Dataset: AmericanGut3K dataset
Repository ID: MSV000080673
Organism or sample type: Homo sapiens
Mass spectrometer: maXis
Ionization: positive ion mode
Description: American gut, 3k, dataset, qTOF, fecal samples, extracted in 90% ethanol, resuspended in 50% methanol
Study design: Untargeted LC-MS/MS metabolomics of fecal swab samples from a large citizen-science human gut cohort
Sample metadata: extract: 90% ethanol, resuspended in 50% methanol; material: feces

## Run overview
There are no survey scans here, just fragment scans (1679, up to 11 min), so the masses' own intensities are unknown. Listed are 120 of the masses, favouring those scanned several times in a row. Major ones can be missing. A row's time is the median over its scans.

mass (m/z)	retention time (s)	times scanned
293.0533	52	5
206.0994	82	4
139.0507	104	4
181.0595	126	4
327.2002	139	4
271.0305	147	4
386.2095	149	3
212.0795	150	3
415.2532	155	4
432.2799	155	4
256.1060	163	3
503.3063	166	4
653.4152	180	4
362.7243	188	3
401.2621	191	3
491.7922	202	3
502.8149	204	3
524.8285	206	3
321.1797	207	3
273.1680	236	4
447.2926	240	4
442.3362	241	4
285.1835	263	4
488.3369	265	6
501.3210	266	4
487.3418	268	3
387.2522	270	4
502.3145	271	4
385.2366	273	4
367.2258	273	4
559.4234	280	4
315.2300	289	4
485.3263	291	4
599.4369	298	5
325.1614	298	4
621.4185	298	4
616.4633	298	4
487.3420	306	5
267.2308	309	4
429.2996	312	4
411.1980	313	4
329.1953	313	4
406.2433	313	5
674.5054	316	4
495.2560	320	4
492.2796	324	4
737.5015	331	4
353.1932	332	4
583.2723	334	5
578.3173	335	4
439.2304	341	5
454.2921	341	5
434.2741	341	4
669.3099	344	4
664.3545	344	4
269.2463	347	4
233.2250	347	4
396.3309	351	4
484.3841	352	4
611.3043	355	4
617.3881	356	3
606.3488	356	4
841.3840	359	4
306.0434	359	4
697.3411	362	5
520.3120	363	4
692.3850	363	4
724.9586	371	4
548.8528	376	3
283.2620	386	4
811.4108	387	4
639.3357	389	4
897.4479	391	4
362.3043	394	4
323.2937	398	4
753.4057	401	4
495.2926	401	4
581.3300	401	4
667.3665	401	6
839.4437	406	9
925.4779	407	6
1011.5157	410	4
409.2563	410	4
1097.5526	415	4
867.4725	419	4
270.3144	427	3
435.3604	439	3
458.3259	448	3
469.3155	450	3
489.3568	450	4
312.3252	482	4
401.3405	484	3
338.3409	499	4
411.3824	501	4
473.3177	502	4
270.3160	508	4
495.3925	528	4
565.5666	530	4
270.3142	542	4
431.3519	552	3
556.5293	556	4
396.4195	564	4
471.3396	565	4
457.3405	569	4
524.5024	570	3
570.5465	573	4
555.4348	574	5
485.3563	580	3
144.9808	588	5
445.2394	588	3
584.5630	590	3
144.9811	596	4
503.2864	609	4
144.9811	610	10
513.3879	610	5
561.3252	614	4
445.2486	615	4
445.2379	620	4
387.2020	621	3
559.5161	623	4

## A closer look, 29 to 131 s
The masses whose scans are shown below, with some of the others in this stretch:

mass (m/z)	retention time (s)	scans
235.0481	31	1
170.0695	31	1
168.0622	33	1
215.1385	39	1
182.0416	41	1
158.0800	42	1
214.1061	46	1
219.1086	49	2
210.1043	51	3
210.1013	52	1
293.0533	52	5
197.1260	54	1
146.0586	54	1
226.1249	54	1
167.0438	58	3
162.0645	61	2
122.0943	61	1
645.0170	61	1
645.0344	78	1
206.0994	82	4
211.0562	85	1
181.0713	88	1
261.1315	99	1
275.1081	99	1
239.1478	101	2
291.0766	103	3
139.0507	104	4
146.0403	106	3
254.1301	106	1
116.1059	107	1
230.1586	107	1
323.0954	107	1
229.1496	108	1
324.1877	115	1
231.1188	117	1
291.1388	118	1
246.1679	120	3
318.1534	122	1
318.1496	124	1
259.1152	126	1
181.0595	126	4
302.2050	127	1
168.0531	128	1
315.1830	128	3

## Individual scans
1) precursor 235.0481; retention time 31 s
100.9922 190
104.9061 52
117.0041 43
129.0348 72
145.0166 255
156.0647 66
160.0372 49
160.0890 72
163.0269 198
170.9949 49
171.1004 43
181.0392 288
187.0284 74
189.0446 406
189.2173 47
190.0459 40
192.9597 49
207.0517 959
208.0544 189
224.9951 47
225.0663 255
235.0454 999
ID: Reads as metal adduct ion.

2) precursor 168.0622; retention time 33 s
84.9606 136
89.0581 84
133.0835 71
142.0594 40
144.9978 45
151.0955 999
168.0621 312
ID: Best ion formula, uncertain: C6H11NNaO3+. This ion alone may not settle the call. Some main peaks are unassigned, so the spectrum may be mixed.

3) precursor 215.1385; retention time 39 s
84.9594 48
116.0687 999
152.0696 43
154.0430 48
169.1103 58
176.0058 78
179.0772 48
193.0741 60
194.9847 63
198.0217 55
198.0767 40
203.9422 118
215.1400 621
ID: Ion formula C10H19N2O3+; adduct and structure open. A better scan would help confirm this. Some main peaks are unassigned, so the spectrum may be mixed.

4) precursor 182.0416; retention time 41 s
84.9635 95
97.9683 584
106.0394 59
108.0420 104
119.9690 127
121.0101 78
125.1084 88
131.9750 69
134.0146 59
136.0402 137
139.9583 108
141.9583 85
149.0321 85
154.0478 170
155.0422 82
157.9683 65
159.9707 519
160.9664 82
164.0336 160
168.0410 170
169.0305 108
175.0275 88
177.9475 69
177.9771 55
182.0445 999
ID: Precursor loses C2H2O3 to 108.0420. Low-mass fragments fit 106.0394 C5H4N3+.

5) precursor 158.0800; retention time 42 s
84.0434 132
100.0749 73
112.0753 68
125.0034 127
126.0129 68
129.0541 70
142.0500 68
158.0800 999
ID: Ion formula C7H12NO3+; adduct and structure open.
Assigned peaks: 158.0800: C7H12NO3+ precursor; 142.0500: C6H8NO3+ (CH4 lost); 129.0541: C6H9O3+ (CH3N lost); 112.0753: C6H10NO+ (CH2O2 lost); 100.0749: C5H10NO+ (C2H2O2 lost); 84.0434: C4H6NO+ (C3H6O2 lost)

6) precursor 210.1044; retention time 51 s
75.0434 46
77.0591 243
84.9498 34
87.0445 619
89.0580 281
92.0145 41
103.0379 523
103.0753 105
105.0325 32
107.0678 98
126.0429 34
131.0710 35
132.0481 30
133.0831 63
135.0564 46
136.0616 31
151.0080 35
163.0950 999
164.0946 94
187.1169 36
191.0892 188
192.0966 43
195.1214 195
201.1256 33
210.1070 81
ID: Unknown.

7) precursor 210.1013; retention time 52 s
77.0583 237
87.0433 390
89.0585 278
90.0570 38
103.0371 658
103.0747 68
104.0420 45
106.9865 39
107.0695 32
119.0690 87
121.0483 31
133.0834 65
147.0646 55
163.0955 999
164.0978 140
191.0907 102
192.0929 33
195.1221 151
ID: Low-mass fragments fit 87.0433 C4H7O2+.

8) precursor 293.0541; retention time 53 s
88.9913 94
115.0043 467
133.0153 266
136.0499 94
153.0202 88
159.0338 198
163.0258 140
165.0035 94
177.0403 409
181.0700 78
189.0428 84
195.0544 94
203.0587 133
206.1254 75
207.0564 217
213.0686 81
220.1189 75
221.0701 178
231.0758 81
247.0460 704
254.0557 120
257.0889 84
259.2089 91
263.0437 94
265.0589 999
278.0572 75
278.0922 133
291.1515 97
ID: Best ion formula, uncertain: C16H9N2O4+. A better scan would help confirm this.

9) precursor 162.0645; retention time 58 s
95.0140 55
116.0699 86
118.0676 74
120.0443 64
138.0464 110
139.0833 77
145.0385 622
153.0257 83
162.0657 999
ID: Precursor loses NH3 to 145.0385. Low-mass fragments fit 116.0699 C5H10NO2+.

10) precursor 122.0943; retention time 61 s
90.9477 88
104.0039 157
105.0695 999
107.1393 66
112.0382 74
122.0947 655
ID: Low-mass fragments fit 105.0695 C8H9+.

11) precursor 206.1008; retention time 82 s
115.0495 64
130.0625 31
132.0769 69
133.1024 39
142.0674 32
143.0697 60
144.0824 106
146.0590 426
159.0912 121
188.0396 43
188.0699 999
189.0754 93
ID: Unknown.

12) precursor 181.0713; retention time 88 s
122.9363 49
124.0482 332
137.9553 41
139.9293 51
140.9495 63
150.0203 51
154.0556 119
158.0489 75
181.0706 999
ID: Best ion formula, uncertain: C7H9N4O2+. A better scan would help confirm this.

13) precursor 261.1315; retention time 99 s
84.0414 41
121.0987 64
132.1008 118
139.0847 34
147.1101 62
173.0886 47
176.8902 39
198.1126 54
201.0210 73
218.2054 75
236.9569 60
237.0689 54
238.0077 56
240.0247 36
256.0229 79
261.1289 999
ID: Best ion formula, uncertain: C10H22NaO6+. This ion alone may not settle the call.

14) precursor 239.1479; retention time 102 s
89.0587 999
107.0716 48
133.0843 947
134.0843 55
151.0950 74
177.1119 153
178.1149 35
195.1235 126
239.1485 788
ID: [M+H]+ of C10H22O6, probably pentaethylene glycol, OCCOCCOCCOCCOCCO. Class: Organooxygen compounds. A better scan would help confirm this.
Structure candidates for C10H22O6 [M+H]+, most likely first: pentaethylene glycol, OCCOCCOCCOCCOCCO (0.84); something else (0.16)
Assigned peaks: 239.1485: C10H23O6+ precursor; 195.1235: C8H19O5+ (C2H4O lost); 89.0587: C4H9O2+ (piece *CCOCCO)

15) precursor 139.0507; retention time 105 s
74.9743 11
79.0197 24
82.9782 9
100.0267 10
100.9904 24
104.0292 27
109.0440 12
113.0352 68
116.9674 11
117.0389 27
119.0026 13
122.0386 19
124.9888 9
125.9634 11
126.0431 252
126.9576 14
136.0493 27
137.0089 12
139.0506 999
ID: Best ion formula, uncertain: C6H7N2O2+. A better scan would help confirm this.
Assigned peaks: 139.0506: C6H7N2O2+ precursor; 126.0431: C5H6N2O2+•; 113.0352: C4H5N2O2+ (C2H2 lost)

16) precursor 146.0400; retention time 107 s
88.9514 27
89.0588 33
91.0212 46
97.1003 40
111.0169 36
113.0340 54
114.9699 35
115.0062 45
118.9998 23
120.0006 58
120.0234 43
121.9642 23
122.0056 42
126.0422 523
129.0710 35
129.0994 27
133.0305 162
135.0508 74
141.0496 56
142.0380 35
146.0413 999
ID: Unknown.

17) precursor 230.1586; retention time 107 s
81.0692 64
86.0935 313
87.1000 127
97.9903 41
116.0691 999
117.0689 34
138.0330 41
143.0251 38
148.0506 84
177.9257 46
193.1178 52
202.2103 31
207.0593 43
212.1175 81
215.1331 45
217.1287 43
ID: Best ion formula, uncertain: C11H21N2O3+. What was isolated is the M+1 isotope of that ion.

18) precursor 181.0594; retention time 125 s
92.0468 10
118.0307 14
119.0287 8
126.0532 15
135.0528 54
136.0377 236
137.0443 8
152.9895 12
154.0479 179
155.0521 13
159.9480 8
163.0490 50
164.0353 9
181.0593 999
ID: Best ion formula, uncertain: C8H9N2O3+. A better scan would help confirm this.

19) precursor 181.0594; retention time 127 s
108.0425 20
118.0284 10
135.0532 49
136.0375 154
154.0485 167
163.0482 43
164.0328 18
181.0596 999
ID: Best ion formula, uncertain: C8H9N2O3+. A better scan would help confirm this.

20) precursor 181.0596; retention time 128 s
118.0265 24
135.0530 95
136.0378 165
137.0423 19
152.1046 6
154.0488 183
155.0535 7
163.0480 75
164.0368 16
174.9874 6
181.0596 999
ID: Ion formula C8H9N2O3+; adduct and structure open. A better scan would help confirm this.

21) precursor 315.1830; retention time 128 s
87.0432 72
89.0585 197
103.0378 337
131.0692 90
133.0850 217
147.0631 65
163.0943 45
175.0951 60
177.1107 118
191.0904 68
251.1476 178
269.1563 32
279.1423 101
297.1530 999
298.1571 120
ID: Reads as magnesium adduct ion (MgC15H31O3S+).

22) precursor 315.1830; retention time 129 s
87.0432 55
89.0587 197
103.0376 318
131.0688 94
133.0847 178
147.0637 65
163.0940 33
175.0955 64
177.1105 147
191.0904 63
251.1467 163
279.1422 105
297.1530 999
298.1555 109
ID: Reads as magnesium adduct ion (MgC15H31O3S+).

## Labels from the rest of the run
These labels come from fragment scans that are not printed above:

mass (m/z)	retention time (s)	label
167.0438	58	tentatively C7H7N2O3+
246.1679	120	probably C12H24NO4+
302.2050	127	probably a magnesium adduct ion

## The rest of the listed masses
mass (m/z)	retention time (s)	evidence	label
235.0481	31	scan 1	probably a metal adduct ion
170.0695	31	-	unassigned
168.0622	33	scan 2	tentatively C6H11NNaO3+ (the spectrum may be mixed)
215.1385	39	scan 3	probably C10H19N2O3+ (the spectrum may be mixed)
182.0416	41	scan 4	unassigned
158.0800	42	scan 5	C7H12NO3+
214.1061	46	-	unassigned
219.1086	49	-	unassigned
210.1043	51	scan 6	unassigned
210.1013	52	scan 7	unassigned
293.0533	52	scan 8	tentatively C16H9N2O4+
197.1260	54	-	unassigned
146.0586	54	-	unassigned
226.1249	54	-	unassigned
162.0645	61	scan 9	unassigned
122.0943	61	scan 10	unassigned
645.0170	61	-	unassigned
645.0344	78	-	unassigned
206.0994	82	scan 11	unassigned
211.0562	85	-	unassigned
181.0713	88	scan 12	tentatively C7H9N4O2+
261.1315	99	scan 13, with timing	probably [M+Na]+ of the molecule that gives 239.1478 (likely pentaethylene glycol), usually a lab contaminant
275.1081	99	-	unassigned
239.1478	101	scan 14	likely pentaethylene glycol, C10H22O6 [M+H]+, usually a lab contaminant
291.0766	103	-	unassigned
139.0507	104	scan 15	tentatively C6H7N2O2+
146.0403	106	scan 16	unassigned
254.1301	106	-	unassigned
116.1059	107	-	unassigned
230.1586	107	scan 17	perhaps an isotope peak of C11H21N2O3+
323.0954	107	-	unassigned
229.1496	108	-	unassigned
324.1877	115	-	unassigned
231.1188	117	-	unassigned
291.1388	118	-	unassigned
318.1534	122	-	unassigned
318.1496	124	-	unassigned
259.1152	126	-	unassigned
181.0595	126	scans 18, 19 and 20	tentatively C8H9N2O3+
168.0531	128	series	probably an ethoxylated polymer, one of a series with steps of C2H4O
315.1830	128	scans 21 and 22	probably a magnesium adduct ion

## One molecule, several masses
- At 101 s, 2 masses probably come from one molecule, likely pentaethylene glycol (C10H22O6), usually a lab contaminant: 239.1478 [M+H]+ and 261.1315 [M+Na]+.